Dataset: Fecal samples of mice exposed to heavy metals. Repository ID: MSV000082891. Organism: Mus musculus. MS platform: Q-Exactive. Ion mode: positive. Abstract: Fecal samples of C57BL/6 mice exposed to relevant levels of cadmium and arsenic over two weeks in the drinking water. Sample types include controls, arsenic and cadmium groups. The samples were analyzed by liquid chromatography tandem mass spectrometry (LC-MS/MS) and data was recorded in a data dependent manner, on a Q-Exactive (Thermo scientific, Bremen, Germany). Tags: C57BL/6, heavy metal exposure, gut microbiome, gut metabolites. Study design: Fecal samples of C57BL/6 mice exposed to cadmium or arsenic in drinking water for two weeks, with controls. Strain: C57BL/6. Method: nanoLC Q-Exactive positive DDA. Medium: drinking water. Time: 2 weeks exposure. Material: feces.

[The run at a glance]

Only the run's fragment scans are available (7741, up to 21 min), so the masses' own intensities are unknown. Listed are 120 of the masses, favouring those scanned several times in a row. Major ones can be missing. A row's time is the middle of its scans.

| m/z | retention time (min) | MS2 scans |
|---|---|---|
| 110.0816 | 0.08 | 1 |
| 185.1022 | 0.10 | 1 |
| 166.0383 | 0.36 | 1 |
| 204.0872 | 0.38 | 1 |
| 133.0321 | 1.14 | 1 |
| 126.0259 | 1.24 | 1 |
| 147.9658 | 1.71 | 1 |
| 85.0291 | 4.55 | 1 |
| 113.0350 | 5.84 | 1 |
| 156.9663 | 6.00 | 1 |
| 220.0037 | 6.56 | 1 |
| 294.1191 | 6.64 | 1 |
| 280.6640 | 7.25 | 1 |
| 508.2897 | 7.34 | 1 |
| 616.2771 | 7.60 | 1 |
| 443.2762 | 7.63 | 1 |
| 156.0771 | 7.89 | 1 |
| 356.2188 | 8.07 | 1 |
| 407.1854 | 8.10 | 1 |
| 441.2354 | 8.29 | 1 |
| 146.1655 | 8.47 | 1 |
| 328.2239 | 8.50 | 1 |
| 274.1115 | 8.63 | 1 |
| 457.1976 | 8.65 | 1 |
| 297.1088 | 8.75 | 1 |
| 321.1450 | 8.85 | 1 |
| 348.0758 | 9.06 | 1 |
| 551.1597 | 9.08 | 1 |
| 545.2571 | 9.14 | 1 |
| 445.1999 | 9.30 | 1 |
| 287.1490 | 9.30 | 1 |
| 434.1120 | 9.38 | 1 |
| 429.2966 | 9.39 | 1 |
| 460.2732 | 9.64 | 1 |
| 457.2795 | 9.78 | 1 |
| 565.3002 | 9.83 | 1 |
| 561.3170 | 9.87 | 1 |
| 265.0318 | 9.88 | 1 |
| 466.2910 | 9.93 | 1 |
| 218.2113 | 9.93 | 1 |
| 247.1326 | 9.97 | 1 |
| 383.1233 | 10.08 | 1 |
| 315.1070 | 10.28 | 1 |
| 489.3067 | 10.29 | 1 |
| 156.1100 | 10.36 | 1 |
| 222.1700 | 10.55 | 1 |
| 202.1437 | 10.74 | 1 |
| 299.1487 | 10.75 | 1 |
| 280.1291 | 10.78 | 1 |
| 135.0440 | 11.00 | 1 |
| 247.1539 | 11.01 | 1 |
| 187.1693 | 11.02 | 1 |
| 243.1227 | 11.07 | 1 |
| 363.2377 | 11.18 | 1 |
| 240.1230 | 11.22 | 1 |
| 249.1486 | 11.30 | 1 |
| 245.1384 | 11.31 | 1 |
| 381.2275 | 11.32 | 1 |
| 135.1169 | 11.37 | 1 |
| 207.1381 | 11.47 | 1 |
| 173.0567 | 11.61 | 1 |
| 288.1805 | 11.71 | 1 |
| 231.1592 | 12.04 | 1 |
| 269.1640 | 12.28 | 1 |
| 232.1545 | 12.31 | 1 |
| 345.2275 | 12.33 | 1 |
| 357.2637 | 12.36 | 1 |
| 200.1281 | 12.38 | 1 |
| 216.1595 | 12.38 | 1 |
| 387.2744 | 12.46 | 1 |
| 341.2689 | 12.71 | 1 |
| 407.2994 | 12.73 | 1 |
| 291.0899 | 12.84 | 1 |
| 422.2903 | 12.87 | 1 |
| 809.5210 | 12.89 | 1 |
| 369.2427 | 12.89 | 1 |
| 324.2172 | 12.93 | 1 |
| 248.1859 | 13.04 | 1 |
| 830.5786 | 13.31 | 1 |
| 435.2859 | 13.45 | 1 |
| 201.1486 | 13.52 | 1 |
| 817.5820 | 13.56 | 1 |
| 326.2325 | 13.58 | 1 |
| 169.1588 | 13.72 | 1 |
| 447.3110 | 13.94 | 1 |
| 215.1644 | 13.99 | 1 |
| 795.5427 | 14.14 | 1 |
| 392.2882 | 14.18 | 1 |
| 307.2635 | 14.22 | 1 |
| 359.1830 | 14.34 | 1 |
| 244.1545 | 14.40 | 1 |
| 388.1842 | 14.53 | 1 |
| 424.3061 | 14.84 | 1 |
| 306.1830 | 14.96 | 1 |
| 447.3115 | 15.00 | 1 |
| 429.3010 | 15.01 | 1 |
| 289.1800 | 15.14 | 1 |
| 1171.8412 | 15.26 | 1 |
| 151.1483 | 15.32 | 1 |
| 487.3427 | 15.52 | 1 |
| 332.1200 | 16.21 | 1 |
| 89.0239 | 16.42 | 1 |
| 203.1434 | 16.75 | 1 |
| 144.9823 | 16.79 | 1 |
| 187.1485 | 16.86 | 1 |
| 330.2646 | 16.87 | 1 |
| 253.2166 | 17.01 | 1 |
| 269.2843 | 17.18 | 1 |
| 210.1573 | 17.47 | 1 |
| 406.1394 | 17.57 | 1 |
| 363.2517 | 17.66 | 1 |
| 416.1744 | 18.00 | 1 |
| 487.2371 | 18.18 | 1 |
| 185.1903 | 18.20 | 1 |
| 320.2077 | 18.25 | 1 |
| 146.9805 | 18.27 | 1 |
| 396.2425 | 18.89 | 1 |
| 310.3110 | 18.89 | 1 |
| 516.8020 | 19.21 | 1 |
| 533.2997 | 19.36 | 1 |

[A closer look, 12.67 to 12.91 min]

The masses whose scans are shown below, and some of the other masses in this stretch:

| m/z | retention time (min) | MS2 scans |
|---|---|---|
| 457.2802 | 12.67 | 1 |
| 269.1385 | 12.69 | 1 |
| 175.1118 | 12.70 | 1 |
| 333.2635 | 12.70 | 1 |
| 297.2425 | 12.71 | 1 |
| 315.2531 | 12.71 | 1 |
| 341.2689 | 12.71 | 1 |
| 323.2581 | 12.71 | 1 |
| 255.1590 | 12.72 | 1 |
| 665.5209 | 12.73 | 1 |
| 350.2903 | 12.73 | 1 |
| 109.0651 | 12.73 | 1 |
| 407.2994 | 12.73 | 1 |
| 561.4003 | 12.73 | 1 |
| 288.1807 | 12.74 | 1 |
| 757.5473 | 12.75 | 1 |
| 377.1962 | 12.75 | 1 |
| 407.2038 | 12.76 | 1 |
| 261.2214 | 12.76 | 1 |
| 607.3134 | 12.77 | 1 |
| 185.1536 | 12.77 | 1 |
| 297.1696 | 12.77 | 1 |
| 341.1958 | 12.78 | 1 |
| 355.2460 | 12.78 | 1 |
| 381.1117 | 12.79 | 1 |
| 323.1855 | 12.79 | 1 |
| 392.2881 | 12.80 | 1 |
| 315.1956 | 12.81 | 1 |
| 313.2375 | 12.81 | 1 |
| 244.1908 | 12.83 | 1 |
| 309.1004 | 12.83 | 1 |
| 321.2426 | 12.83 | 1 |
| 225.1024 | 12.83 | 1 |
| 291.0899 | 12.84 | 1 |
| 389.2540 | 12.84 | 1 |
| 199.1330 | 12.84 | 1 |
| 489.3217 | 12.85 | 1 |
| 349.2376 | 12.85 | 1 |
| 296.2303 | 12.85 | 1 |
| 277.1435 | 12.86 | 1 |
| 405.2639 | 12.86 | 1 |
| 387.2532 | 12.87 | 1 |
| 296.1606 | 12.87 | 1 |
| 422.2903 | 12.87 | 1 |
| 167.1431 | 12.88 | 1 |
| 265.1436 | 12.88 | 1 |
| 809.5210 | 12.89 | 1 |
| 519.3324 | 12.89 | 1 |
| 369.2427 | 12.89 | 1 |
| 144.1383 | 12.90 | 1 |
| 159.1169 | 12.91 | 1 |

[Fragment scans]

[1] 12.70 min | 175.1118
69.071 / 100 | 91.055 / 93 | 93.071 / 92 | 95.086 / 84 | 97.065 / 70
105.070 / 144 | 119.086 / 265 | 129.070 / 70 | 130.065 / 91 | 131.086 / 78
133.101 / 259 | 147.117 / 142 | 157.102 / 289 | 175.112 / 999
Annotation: Ion formula C12H15O+; adduct and structure open. Possibly formed in the source.
Peak assignments: 69.071: C5H9+ (C7H6O lost) | 91.055: C7H7+ (C5H8O lost) | 93.071: C7H9+ (C5H6O lost) | 95.086: C7H11+ (C5H4O lost) | 97.065: C6H9O+ (C6H6 lost) | 105.070: C8H9+ (C4H6O lost) | 119.086: C9H11+ (C3H4O lost) | 129.070: C10H9+ (C2H6O lost) | 131.086: C10H11+ (C2H4O lost) | 133.101: C10H13+ (C2H2O lost) | 147.117: C11H15+ (CO lost) | 157.102: C12H13+ (H2O lost) | 175.112: C12H15O+ precursor

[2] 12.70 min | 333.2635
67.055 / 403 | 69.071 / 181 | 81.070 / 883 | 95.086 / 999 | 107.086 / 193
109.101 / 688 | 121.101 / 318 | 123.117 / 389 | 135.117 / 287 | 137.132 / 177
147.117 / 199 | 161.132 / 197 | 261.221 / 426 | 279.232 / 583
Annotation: Likely formula C18H36O5 ([M+H]+, ion C18H37O5+). Likely class: Fatty Acyls.
Peak assignments: 67.055: C5H7+ | 69.071: C5H9+ | 81.070: C6H9+ | 95.086: C7H11+ | 107.086: C8H11+ | 109.101: C8H13+ | 121.101: C9H13+ | 123.117: C9H15+ | 135.117: C10H15+ | 137.132: C10H17+ | 147.117: C11H15+ | 161.132: C12H17+ | 261.221: C18H29O+ | 279.232: C18H31O2+ (3 H2O lost)

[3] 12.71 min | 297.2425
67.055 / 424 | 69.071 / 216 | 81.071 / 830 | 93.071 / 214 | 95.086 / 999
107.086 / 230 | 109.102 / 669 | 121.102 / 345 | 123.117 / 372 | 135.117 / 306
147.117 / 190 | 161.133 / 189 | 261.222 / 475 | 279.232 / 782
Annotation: Ion formula C18H33O3+; adduct and structure open.
Peak assignments: 67.055: C5H7+ | 69.071: C5H9+ | 81.071: C6H9+ | 93.071: C7H9+ | 95.086: C7H11+ | 107.086: C8H11+ (C10H22O3 lost) | 109.102: C8H13+ (C10H20O3 lost) | 121.102: C9H13+ (C9H20O3 lost) | 123.117: C9H15+ (C9H18O3 lost) | 135.117: C10H15+ (C8H18O3 lost) | 147.117: C11H15+ | 161.133: C12H17+ | 261.222: C18H29O+ (2 H2O lost) | 279.232: C18H31O2+ (H2O lost)

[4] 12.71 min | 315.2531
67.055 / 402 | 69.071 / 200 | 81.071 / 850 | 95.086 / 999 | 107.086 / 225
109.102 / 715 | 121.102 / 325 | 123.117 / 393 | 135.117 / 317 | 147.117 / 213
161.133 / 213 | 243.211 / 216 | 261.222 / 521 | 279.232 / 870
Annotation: Likely formula C18H34O4 ([M+H]+, ion C18H35O4+).
Peak assignments: 67.055: C5H7+ | 69.071: C5H9+ | 81.071: C6H9+ | 95.086: C7H11+ | 107.086: C8H11+ | 109.102: C8H13+ | 121.102: C9H13+ | 123.117: C9H15+ (C9H20O4 lost) | 135.117: C10H15+ | 147.117: C11H15+ | 161.133: C12H17+ | 243.211: C18H27+ | 261.222: C18H29O+ (3 H2O lost) | 279.232: C18H31O2+ (2 H2O lost)
Possible structures for C18H34O4 [M+H]+ (probability): 18-hydroxy-(9,10)-epoxy-octadecanoate, O=C(O)CCCCCCCC1OC1CCCCCCCCO, p=0.10 | not listed, p=0.90

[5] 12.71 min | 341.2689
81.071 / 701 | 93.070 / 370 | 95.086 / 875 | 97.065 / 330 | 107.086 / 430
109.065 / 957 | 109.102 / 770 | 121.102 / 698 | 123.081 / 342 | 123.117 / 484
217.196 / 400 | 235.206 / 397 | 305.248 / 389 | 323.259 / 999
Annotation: Ion formula C20H37O4+; adduct and structure open.
Peak assignments: 81.071: C6H9+ | 93.070: C7H9+ | 95.086: C7H11+ | 97.065: C6H9O+ | 107.086: C8H11+ | 109.065: C7H9O+ | 109.102: C8H13+ | 121.102: C9H13+ | 123.081: C8H11O+ | 123.117: C9H15+ | 235.206: C16H27O+ (C4H10O3 lost) | 305.248: C20H33O2+ (2 H2O lost) | 323.259: C20H35O3+ (H2O lost)

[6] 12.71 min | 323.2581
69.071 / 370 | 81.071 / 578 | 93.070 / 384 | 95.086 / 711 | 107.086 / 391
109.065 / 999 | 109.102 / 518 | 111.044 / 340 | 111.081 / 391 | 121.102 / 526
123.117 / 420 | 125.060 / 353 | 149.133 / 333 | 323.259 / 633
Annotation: Ion formula C20H35O3+; adduct and structure open.
Peak assignments: 69.071: C5H9+ | 81.071: C6H9+ | 93.070: C7H9+ | 95.086: C7H11+ | 107.086: C8H11+ | 109.065: C7H9O+ | 109.102: C8H13+ | 111.044: C6H7O2+ | 111.081: C7H11O+ | 121.102: C9H13+ | 123.117: C9H15+ | 125.060: C7H9O2+ (C13H26O lost) | 149.133: C11H17+ (C9H18O3 lost) | 323.259: C20H35O3+ precursor

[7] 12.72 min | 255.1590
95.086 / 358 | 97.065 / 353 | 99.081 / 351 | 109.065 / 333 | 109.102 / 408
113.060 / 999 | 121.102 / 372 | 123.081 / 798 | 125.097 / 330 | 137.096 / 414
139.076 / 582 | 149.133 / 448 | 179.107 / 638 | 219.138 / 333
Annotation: Ion formula C14H23O4+; adduct and structure open.
Peak assignments: 95.086: C7H11+ (C7H12O4 lost) | 97.065: C6H9O+ (C8H14O3 lost) | 99.081: C6H11O+ (C8H12O3 lost) | 109.065: C7H9O+ (C7H14O3 lost) | 109.102: C8H13+ (C6H10O4 lost) | 113.060: C6H9O2+ (C8H14O2 lost) | 121.102: C9H13+ (C5H10O4 lost) | 123.081: C8H11O+ (C6H12O3 lost) | 125.097: C8H13O+ (C6H10O3 lost) | 137.096: C9H13O+ (C5H10O3 lost) | 139.076: C8H11O2+ (C6H12O2 lost) | 149.133: C11H17+ (C3H6O4 lost) | 179.107: C11H15O2+ (C3H8O2 lost) | 219.138: C14H19O2+ (2 H2O lost)

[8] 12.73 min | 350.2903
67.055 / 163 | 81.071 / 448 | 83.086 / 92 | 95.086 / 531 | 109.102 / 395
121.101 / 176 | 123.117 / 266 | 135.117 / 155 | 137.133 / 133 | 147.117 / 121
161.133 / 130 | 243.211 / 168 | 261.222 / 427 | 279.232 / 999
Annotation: Comes out with scan 2, and the two masses fit one molecule, C18H36O5, as [M+H]+ there and [M+NH4]+ here. The ion is then C18H40NO5+.
Peak assignments: 67.055: C5H7+ | 81.071: C6H9+ | 83.086: C6H11+ | 95.086: C7H11+ | 109.102: C8H13+ | 121.101: C9H13+ | 123.117: C9H15+ | 135.117: C10H15+ | 137.133: C10H17+ | 147.117: C11H15+ | 161.133: C12H17+ | 261.222: C18H29O+ | 279.232: C18H31O2+
Possible structures for C18H36O5 [M+NH4]+ (probability): Isophloionolic acid, O=C(O)CCCCCCCC(O)C(O)CCCCCCCCO, p=0.19 | not listed, p=0.81

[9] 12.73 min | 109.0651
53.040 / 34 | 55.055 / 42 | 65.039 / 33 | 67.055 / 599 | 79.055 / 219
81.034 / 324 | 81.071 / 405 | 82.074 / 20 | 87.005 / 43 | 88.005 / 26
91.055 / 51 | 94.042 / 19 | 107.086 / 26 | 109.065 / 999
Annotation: Ion formula C7H9O+; adduct and structure open.
Peak assignments: 53.040: C4H5+ (C3H4O lost) | 55.055: C4H7+ (C3H2O lost) | 65.039: C5H5+ (C2H4O lost) | 67.055: C5H7+ (C2H2O lost) | 79.055: C6H7+ (CH2O lost) | 81.034: C5H5O+ (C2H4 lost) | 81.071: C6H9+ (CO lost) | 91.055: C7H7+ (H2O lost) | 109.065: C7H9O+ precursor

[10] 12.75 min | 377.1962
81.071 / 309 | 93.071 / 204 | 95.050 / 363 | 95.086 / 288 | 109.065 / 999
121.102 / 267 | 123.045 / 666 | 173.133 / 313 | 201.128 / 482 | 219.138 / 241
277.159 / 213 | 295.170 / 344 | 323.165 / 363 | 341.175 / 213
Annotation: Ion formula C21H29O6+; adduct and structure open.
Peak assignments: 81.071: C6H9+ | 93.071: C7H9+ | 95.050: C6H7O+ | 95.086: C7H11+ | 109.065: C7H9O+ | 121.102: C9H13+ | 123.045: C7H7O2+ | 173.133: C13H17+ | 201.128: C14H17O+ (C7H12O5 lost) | 219.138: C14H19O2+ (C7H10O4 lost) | 277.159: C20H21O+ | 295.170: C20H23O2+ | 323.165: C21H23O3+ (3 H2O lost) | 341.175: C21H25O4+ (2 H2O lost)

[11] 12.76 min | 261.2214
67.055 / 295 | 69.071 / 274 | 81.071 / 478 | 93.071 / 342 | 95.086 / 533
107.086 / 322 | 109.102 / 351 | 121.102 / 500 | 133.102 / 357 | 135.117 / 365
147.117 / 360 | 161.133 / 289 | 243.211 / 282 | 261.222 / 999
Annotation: Ion formula C18H29O+; adduct and structure open.
Peak assignments: 67.055: C5H7+ (C13H22O lost) | 69.071: C5H9+ (C13H20O lost) | 81.071: C6H9+ (C12H20O lost) | 93.071: C7H9+ (C11H20O lost) | 95.086: C7H11+ (C11H18O lost) | 107.086: C8H11+ (C10H18O lost) | 109.102: C8H13+ (C10H16O lost) | 121.102: C9H13+ (C9H16O lost) | 133.102: C10H13+ (C8H16O lost) | 135.117: C10H15+ (C8H14O lost) | 147.117: C11H15+ (C7H14O lost) | 161.133: C12H17+ (C6H12O lost) | 243.211: C18H27+ (H2O lost) | 261.222: C18H29O+ precursor

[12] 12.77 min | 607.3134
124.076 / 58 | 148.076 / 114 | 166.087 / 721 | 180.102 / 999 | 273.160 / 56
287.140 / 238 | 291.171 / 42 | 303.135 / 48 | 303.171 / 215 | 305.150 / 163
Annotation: Ion formula C33H43N4O7+; adduct and structure open. Likely class: Tetrapyrroles and derivatives.
Peak assignments: 124.076: C7H10NO+ | 148.076: C9H10NO+ | 166.087: C9H12NO2+ | 180.102: C10H14NO2+ | 273.160: C16H21N2O2+ | 287.140: C16H19N2O3+ | 291.171: C16H23N2O3+ | 303.135: C16H19N2O4+ | 303.171: C17H23N2O3+ | 305.150: C16H21N2O4+

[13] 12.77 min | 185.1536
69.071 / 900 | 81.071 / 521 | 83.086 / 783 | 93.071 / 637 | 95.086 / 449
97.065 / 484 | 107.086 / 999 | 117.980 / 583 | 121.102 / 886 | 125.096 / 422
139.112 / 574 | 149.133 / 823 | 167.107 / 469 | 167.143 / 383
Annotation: Tentatively delta-Undecalactone, CCCCCCC1CCCC(=O)O1 or a related isomer (C11H20O2, [M+H]+).
Peak assignments: 69.071: C5H9+ (C6H12O2 lost) | 81.071: C6H9+ (C5H12O2 lost) | 83.086: C6H11+ (C5H10O2 lost) | 93.071: C7H9+ | 95.086: C7H11+ (C4H10O2 lost) | 97.065: C6H9O+ (C5H12O lost) | 107.086: C8H11+ | 121.102: C9H13+ | 125.096: C8H13O+ (C3H8O lost) | 139.112: C9H15O+ (C2H6O lost) | 149.133: C11H17+ (2 H2O lost) | 167.143: C11H19O+ (H2O lost)
Possible structures for C11H20O2 [M+H]+ (probability): delta-Undecalactone, CCCCCCC1CCCC(=O)O1, p=0.25 | CCCCCCC1(C)CCC(=O)O1, p=0.04 | not listed, p=0.71

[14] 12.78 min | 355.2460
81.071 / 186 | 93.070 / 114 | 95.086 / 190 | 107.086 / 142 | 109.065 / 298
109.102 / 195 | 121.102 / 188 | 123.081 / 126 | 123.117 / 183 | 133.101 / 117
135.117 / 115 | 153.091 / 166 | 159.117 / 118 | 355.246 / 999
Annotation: Comes out with scan 2, and together they fit one molecule, C18H36O5, as [M+H]+ there and [M+Na]+ here. From this scan alone: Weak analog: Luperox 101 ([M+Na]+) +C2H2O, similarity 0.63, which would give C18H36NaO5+. Fragments with one fitting formula: 159.117 C12H15+, 135.117 C10H15+, 133.101 C10H13+, 123.117 C9H15+, 121.102 C9H13+, 109.102 C8H13+, 107.086 C8H11+, 95.086 C7H11+, 93.070 C7H9+, 81.071 C6H9+.

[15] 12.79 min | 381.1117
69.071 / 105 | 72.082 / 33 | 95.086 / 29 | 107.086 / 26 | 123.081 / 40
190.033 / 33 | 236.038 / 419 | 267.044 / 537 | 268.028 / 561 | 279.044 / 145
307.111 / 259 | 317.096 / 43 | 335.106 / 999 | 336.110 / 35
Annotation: Likely formula C17H20N2O6S ([M+H]+, ion C17H21N2O6S+). Likely class: Carboxylic acids and derivatives.
Peak assignments: 69.071: C5H9+ | 123.081: C8H11O+ | 236.038: C11H10NO3S+ (C6H11NO3 lost) | 267.044: C11H11N2O4S+ (C6H10O2 lost) | 268.028: C11H10NO5S+ (C6H11NO lost) | 279.044: C12H11N2O4S+ (C5H10O2 lost) | 307.111: C15H19N2O3S+ (C2H2O3 lost) | 317.096: C16H17N2O3S+ (CH2O2 + H2O lost) | 335.106: C16H19N2O4S+ (CH2O2 lost)

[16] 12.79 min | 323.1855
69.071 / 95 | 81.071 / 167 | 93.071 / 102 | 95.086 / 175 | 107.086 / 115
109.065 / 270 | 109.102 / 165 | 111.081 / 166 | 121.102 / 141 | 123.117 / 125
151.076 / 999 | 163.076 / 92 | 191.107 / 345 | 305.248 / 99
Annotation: Likely formula C18H26O5 ([M+H]+, ion C18H27O5+).
Peak assignments: 69.071: C5H9+ | 81.071: C6H9+ | 93.071: C7H9+ | 95.086: C7H11+ | 107.086: C8H11+ | 109.065: C7H9O+ | 109.102: C8H13+ | 111.081: C7H11O+ | 121.102: C9H13+ | 123.117: C9H15+ | 151.076: C9H11O2+ (C9H16O3 lost) | 163.076: C10H11O2+ (C8H16O3 lost) | 191.107: C12H15O2+ (C6H12O3 lost)

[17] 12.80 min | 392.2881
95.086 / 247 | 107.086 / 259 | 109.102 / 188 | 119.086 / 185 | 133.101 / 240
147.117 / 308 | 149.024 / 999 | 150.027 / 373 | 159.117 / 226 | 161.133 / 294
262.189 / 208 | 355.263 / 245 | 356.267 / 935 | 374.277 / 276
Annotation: Neutral losses: 2 H2O to 356.267. Fragments with one fitting formula: 161.133 C12H17+, 159.117 C12H15+, 147.117 C11H15+, 133.101 C10H13+, 119.086 C9H11+, 109.102 C8H13+, 107.086 C8H11+, 95.086 C7H11+.

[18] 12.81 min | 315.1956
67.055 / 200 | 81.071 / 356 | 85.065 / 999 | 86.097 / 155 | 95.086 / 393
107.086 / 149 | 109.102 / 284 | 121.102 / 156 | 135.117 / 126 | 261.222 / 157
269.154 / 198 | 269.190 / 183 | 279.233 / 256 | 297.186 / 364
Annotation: Level 4: C20H27O3+.
Peak assignments: 67.055: C5H7+ | 81.071: C6H9+ | 85.065: C5H9O+ | 95.086: C7H11+ | 107.086: C8H11+ | 109.102: C8H13+ | 121.102: C9H13+ (C11H14O3 lost) | 135.117: C10H15+ (C10H12O3 lost) | 269.154: C18H21O2+ (C2H6O lost) | 269.190: C19H25O+ (CH2O2 lost) | 297.186: C20H25O2+ (H2O lost)

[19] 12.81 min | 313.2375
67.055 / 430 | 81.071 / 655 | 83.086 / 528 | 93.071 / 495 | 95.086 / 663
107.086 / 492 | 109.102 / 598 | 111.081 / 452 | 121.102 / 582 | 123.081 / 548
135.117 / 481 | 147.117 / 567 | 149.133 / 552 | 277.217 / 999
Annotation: Likely formula C18H32O4 ([M+H]+, ion C18H33O4+).
Peak assignments: 67.055: C5H7+ | 81.071: C6H9+ | 83.086: C6H11+ | 93.071: C7H9+ | 95.086: C7H11+ | 107.086: C8H11+ | 109.102: C8H13+ | 111.081: C7H11O+ | 121.102: C9H13+ (C9H20O4 lost) | 123.081: C8H11O+ (C10H22O3 lost) | 135.117: C10H15+ (C8H18O4 lost) | 147.117: C11H15+ | 149.133: C11H17+ (C7H16O4 lost) | 277.217: C18H29O2+ (2 H2O lost)

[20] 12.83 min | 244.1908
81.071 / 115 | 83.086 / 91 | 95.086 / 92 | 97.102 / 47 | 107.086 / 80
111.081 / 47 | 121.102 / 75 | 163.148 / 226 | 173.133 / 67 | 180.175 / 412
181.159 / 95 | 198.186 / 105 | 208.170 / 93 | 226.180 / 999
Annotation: Likely formula C13H25NO3 ([M+H]+, ion C13H26NO3+). Likely class: Fatty Acyls.
Peak assignments: 81.071: C6H9+ (C7H17NO3 lost) | 83.086: C6H11+ (C7H15NO3 lost) | 95.086: C7H11+ (C6H15NO3 lost) | 97.102: C7H13+ (C6H13NO3 lost) | 107.086: C8H11+ | 111.081: C7H11O+ (C6H15NO2 lost) | 121.102: C9H13+ | 163.148: C12H19+ | 173.133: C13H17+ | 180.175: C12H22N+ (CH2O2 + H2O lost) | 181.159: C12H21O+ (CH5NO2 lost) | 198.186: C12H24NO+ (CH2O2 lost) | 208.170: C13H22NO+ (2 H2O lost) | 226.180: C13H24NO2+ (H2O lost)
Possible structures for C13H25NO3 [M+H]+ (probability): 13-amino-13-oxotridecanoic acid, NC(=O)CCCCCCCCCCCC(=O)O (in silico), p=0.21 | not listed, p=0.79

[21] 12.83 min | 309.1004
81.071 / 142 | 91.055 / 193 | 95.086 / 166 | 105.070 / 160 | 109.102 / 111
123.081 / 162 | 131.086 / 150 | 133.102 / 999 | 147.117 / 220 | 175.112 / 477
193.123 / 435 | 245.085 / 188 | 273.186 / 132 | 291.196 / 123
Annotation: Ion formula probably C12H21O7S+.
Peak assignments: 81.071: C6H9+ | 91.055: C7H7+ | 95.086: C7H11+ | 105.070: C8H9+ | 109.102: C8H13+ (C4H8O7S lost) | 123.081: C8H11O+ (C4H10O6S lost) | 131.086: C10H11+ | 133.102: C10H13+ | 147.117: C11H15+ | 245.085: C11H17O4S+ (CH2O2 + H2O lost)

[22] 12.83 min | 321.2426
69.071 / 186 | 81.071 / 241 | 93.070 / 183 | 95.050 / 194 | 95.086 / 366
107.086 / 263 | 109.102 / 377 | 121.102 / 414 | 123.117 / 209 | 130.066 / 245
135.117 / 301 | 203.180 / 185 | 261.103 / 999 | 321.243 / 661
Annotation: Ion formula C20H33O3+; adduct and structure open.
Peak assignments: 69.071: C5H9+ | 81.071: C6H9+ | 93.070: C7H9+ | 95.050: C6H7O+ | 95.086: C7H11+ | 107.086: C8H11+ | 109.102: C8H13+ | 121.102: C9H13+ | 123.117: C9H15+ (C11H18O3 lost) | 135.117: C10H15+ (C10H18O3 lost) | 203.180: C15H23+ (C5H10O3 lost) | 321.243: C20H33O3+ precursor

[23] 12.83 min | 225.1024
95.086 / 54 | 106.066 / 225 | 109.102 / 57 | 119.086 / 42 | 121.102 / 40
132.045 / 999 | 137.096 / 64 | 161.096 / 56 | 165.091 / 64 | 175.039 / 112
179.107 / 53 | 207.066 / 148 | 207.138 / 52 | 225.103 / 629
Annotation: Ion formula probably C14H13N2O+.
Peak assignments: 106.066: C7H8N+ (C7H5NO lost) | 132.045: C8H6NO+ (C6H7N lost) | 225.103: C14H13N2O+ precursor

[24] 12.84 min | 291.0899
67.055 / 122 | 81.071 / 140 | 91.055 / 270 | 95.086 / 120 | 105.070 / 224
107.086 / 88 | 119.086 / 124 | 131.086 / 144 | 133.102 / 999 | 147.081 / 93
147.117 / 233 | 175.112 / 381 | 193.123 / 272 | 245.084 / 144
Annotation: Likely formula C12H18O6S ([M+H]+, ion C12H19O6S+).
Peak assignments: 67.055: C5H7+ | 81.071: C6H9+ | 91.055: C7H7+ | 95.086: C7H11+ (C5H8O6S lost) | 105.070: C8H9+ (C4H10O6S lost) | 107.086: C8H11+ (C4H8O6S lost) | 119.086: C9H11+ (C3H8O6S lost) | 131.086: C10H11+ | 133.102: C10H13+ (C2H6O6S lost) | 147.081: C10H11O+ | 147.117: C11H15+ (CH4O6S lost) | 193.123: C12H17O2+ (H2O4S lost) | 245.084: C11H17O4S+ (CH2O2 lost)

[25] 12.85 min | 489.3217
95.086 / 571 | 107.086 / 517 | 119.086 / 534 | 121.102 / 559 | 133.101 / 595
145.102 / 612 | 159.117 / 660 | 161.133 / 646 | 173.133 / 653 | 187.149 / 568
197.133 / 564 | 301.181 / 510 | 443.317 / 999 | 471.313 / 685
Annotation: Tentatively CC1(C)CCC2(C(=O)O)CCC3=C(CCC4C3(C)CCC3C4(C)CC(O)C(O)C3(C)C(=O)O)C2C1 or a related isomer (C29H44O6, [M+H]+).
Peak assignments: 95.086: C7H11+ | 107.086: C8H11+ | 119.086: C9H11+ | 121.102: C9H13+ | 133.101: C10H13+ | 145.102: C11H13+ | 159.117: C12H15+ | 161.133: C12H17+ | 173.133: C13H17+ | 187.149: C14H19+ | 197.133: C15H17+ | 301.181: C19H25O3+ (C10H20O3 lost) | 443.317: C28H43O4+ (CH2O2 lost) | 471.313: C29H43O5+ (H2O lost)
Possible structures for C29H44O6 [M+H]+ (probability): CC1(C)CCC2(C(=O)O)CCC3=C(CCC4C3(C)CCC3C4(C)CC(O)C(O)C3(C)C(=O)O)C2C1, p=0.36 | not listed, p=0.64

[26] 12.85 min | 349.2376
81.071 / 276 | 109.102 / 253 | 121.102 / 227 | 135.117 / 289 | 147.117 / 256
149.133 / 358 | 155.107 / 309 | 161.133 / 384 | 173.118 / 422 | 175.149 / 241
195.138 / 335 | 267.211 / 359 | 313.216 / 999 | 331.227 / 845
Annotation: Ion formula C21H33O4+; adduct and structure open.
Peak assignments: 81.071: C6H9+ | 109.102: C8H13+ | 121.102: C9H13+ | 135.117: C10H15+ | 147.117: C11H15+ | 149.133: C11H17+ | 155.107: C9H15O2+ (C12H18O2 lost) | 161.133: C12H17+ (C9H16O4 lost) | 173.118: C9H17O3+ (C12H16O lost) | 175.149: C13H19+ (C8H14O4 lost) | 195.138: C12H19O2+ (C9H14O2 lost) | 267.211: C20H27+ | 313.216: C21H29O2+ (2 H2O lost) | 331.227: C21H31O3+ (H2O lost)

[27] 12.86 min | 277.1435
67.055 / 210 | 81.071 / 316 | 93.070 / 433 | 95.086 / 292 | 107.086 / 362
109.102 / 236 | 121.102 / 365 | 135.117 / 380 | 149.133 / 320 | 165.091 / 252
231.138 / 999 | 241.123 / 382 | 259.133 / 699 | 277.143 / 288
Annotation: Ion formula C16H21O4+; adduct and structure open.
Peak assignments: 67.055: C5H7+ | 81.071: C6H9+ (C10H12O4 lost) | 93.070: C7H9+ (C9H12O4 lost) | 95.086: C7H11+ (C9H10O4 lost) | 107.086: C8H11+ (C8H10O4 lost) | 109.102: C8H13+ (C8H8O4 lost) | 121.102: C9H13+ (C7H8O4 lost) | 135.117: C10H15+ (C6H6O4 lost) | 149.133: C11H17+ (C5H4O4 lost) | 165.091: C10H13O2+ (C6H8O2 lost) | 231.138: C15H19O2+ (CH2O2 lost) | 241.123: C16H17O2+ (2 H2O lost) | 259.133: C16H19O3+ (H2O lost) | 277.143: C16H21O4+ precursor
Possible structures (probability): CC1=C(C)C(=O)C(CCC2(C)CCC(=O)O2)=C(C)C1=O as [M+H]+, p=0.11 | CC(=CCC1=C(C)C(=O)C(C)=C(C)C1=O)CCC(=O)O as [M+H]+, p=0.07 | Tocopheronic acid, CC1=C(C)C(=O)C(CCC(C)(O)CCC(=O)O)=C(C)C1=O as [M+H-H2O]+, p=0.06 | not listed, p=0.76

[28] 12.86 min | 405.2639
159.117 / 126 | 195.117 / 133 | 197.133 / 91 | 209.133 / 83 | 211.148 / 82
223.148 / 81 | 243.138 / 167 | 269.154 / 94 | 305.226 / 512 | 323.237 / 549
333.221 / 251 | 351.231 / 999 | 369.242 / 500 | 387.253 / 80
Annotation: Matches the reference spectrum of 3a-7,12-diketo-cholanic-acid. Formula C24H36O5, ion [M+H]+, structure CC(CCC(=O)O)C1CCC2C3C(=O)CC4CC(O)CCC4(C)C3CC(=O)C12C. A positional isomer or stereoisomer could give the same spectrum. Class: Lipids and lipid-like molecules > Steroids and steroid derivatives.
Peak assignments: 159.117: C12H15+ | 195.117: C15H15+ | 197.133: C15H17+ | 209.133: C16H17+ | 211.148: C16H19+ (C8H18O5 lost) | 243.138: C16H19O2+ (C8H18O3 lost) | 305.226: C23H29+ | 323.237: C23H31O+ | 333.221: C24H29O+ | 351.231: C24H31O2+ (3 H2O lost) | 369.242: C24H33O3+ (2 H2O lost) | 387.253: C24H35O4+ (H2O lost)

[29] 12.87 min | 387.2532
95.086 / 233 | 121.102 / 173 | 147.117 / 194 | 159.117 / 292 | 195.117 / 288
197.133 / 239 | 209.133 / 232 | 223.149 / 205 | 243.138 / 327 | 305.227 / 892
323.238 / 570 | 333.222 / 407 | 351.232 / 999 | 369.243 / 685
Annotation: Ion formula C24H35O4+; adduct and structure open. Likely class: Steroids and steroid derivatives. Possibly formed in the source.
Peak assignments: 95.086: C7H11+ | 121.102: C9H13+ | 147.117: C11H15+ | 159.117: C12H15+ | 195.117: C15H15+ (C9H20O4 lost) | 197.133: C15H17+ (C9H18O4 lost) | 209.133: C16H17+ (C8H18O4 lost) | 223.149: C17H19+ (C7H16O4 lost) | 243.138: C16H19O2+ (C8H16O2 lost) | 305.227: C23H29+ | 323.238: C23H31O+ (CH2O2 + H2O lost) | 333.222: C24H29O+ (3 H2O lost) | 351.232: C24H31O2+ (2 H2O lost) | 369.243: C24H33O3+ (H2O lost)

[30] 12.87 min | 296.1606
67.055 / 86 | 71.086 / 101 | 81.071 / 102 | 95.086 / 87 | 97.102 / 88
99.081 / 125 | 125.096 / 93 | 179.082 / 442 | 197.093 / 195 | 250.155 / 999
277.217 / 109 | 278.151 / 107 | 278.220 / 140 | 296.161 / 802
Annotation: Likely formula C14H21N3O4 ([M+H]+, ion C14H22N3O4+). Likely class: Carboxylic acids and derivatives.
Peak assignments: 67.055: C5H7+ | 71.086: C5H11+ | 81.071: C6H9+ | 95.086: C7H11+ | 97.102: C7H13+ (C7H9N3O4 lost) | 99.081: C6H11O+ (C8H11N3O3 lost) | 125.096: C8H13O+ (C6H9N3O3 lost) | 179.082: C9H11N2O2+ (C5H11NO2 lost) | 197.093: C9H13N2O3+ (C5H9NO lost) | 250.155: C13H20N3O2+ (CH2O2 lost) | 278.151: C14H20N3O3+ (H2O lost) | 296.161: C14H22N3O4+ precursor

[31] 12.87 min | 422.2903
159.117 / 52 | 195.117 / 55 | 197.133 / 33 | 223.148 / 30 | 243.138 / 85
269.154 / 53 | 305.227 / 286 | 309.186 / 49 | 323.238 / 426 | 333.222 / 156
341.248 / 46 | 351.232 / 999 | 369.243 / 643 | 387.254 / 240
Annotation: Tentatively 3a-7,12-diketo-cholanic-acid, CC(CCC(=O)O)C1CCC2C3C(=O)CC4CC(O)CCC4(C)C3CC(=O)C12C or a related isomer (C24H36O5, [M+NH4]+). Likely class: Steroids and steroid derivatives.
Peak assignments: 159.117: C12H15+ | 195.117: C15H15+ | 305.227: C23H29+ | 309.186: C21H25O2+ | 323.238: C23H31O+ | 333.222: C24H29O+ | 341.248: C23H33O2+ | 351.232: C24H31O2+ | 369.243: C24H33O3+ (2 H2O + NH3 lost) | 387.254: C24H35O4+ (H2O + NH3 lost)
Possible structures for C24H36O5 [M+NH4]+ (probability): 3a-7,12-diketo-cholanic-acid, CC(CCC(=O)O)C1CCC2C3C(=O)CC4CC(O)CCC4(C)C3CC(=O)C12C, p=0.23 | not listed, p=0.77

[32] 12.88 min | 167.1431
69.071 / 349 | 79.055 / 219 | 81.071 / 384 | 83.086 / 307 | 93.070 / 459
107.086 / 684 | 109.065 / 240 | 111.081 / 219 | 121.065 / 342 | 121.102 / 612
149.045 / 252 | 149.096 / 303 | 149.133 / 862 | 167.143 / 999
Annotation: Ion formula C11H19O+; adduct and structure open.
Peak assignments: 69.071: C5H9+ (C6H10O lost) | 79.055: C6H7+ (C5H12O lost) | 81.071: C6H9+ (C5H10O lost) | 83.086: C6H11+ (C5H8O lost) | 93.070: C7H9+ (C4H10O lost) | 107.086: C8H11+ (C3H8O lost) | 109.065: C7H9O+ (C4H10 lost) | 111.081: C7H11O+ (C4H8 lost) | 121.102: C9H13+ (C2H6O lost) | 149.133: C11H17+ (H2O lost) | 167.143: C11H19O+ precursor

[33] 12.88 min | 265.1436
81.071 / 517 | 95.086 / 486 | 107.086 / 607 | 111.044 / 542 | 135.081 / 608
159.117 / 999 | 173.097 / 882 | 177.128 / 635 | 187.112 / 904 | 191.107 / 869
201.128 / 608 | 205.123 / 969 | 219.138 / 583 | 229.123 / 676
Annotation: Ion formula C15H21O4+; adduct and structure open.
Peak assignments: 81.071: C6H9+ (C9H12O4 lost) | 95.086: C7H11+ (C8H10O4 lost) | 107.086: C8H11+ (C7H10O4 lost) | 111.044: C6H7O2+ (C9H14O2 lost) | 135.081: C9H11O+ (C6H10O3 lost) | 159.117: C12H15+ (C3H6O4 lost) | 173.097: C12H13O+ (C3H8O3 lost) | 177.128: C12H17O+ (C3H4O3 lost) | 187.112: C13H15O+ (C2H6O3 lost) | 191.107: C12H15O2+ (C3H6O2 lost) | 201.128: C14H17O+ (CH2O2 + H2O lost) | 205.123: C13H17O2+ (C2H4O2 lost) | 219.138: C14H19O2+ (CH2O2 lost) | 229.123: C15H17O2+ (2 H2O lost)

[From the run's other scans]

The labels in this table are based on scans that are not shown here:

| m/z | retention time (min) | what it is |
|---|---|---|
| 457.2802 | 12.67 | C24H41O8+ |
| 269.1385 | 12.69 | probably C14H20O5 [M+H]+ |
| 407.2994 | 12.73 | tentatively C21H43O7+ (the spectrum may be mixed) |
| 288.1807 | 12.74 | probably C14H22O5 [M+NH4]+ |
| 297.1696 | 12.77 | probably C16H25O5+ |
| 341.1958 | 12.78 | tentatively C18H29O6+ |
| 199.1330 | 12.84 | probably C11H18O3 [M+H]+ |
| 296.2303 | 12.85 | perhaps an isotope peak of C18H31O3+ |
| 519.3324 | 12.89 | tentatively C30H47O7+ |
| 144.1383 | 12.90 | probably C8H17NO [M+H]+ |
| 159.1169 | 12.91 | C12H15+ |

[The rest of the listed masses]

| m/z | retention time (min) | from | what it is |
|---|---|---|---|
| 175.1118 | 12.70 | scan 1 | C12H15O+ |
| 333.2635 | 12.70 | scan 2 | probably C18H36O5 [M+H]+ |
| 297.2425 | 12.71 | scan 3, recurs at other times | C18H33O3+ (perhaps background, or a peak's tail) |
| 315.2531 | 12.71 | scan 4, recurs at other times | probably C18H34O4 [M+H]+ (perhaps background, or a peak's tail) |
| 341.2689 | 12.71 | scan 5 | C20H37O4+ |
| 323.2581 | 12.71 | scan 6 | C20H35O3+ |
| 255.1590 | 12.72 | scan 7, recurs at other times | C14H23O4+ (perhaps background, or a peak's tail) |
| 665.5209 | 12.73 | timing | probably [2M+H]+ of the molecule that gives 333.2635 (C18H36O5) |
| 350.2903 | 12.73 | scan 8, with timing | probably [M+NH4]+ of the molecule that gives 333.2635 (C18H36O5) |
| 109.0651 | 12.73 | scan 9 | C7H9O+ |
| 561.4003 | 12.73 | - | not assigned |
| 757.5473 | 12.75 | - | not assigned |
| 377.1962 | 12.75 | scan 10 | C21H29O6+ |
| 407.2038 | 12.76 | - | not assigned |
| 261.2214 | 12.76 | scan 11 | C18H29O+ |
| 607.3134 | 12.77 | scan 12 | C33H43N4O7+ |
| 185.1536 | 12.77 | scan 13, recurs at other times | tentatively delta-Undecalactone or an isomer, C11H20O2 [M+H]+ (perhaps background, or a peak's tail) |
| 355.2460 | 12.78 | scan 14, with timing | probably [M+Na]+ of the molecule that gives 333.2635 (C18H36O5) |
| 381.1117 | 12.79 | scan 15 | probably C17H20N2O6S [M+H]+ |
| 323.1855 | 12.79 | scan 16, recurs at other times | probably C18H26O5 [M+H]+ (perhaps background, or a peak's tail) |
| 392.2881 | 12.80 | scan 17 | not assigned |
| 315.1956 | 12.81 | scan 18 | C20H27O3+ |
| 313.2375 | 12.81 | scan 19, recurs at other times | probably C18H32O4 [M+H]+ (perhaps background, or a peak's tail) |
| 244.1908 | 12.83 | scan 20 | probably C13H25NO3 [M+H]+ |
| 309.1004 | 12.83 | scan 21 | tentatively C12H21O7S+ |
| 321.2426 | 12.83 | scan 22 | C20H33O3+ |
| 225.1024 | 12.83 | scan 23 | tentatively C14H13N2O+ |
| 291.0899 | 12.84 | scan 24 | probably C12H18O6S [M+H]+ |
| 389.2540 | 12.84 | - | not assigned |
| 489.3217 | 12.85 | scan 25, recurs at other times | tentatively CC1(C)CCC2(C(=O)O)CCC3=C(CCC4C3(C)CCC3C4(C)CC(O)C(O)C3(C)C(=O)O)C2C1 or an isomer, C29H44O6 [M+H]+ (perhaps background, or a peak's tail) |
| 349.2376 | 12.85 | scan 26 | C21H33O4+ |
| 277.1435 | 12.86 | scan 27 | C16H21O4+ |
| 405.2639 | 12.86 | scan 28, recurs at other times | putatively 3a-7,12-diketo-cholanic-acid, C24H36O5 [M+H]+ (perhaps background, or a peak's tail) |
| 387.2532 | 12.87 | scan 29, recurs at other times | C24H35O4+ (perhaps background, or a peak's tail) |
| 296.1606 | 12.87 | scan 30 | probably C14H21N3O4 [M+H]+ |
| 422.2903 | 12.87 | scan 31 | tentatively 3a-7,12-diketo-cholanic-acid or an isomer, C24H36O5 [M+NH4]+ |
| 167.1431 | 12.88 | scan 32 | C11H19O+ |
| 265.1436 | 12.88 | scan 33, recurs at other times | C15H21O4+ (perhaps background, or a peak's tail) |
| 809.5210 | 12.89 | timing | probably [2M+H]+ of the molecule that gives 422.2903 (tentatively 3a-7,12-diketo-cholanic-acid or an isomer) |
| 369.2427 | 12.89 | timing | probably [M+H-2H2O]+ of the molecule that gives 422.2903 (tentatively 3a-7,12-diketo-cholanic-acid or an isomer) |

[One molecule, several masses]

- At 12.70 min, 4 masses probably come from one molecule, C18H36O5: 333.2635 [M+H]+, 355.2460 [M+Na]+, 350.2903 [M+NH4]+ and 665.5209 [2M+H]+.
- At 12.87 min, 3 masses probably come from one molecule, tentatively 3a-7,12-diketo-cholanic-acid or an isomer (C24H36O5): 422.2903 [M+NH4]+, 369.2427 [M+H-2H2O]+ and 809.5210 [2M+H]+.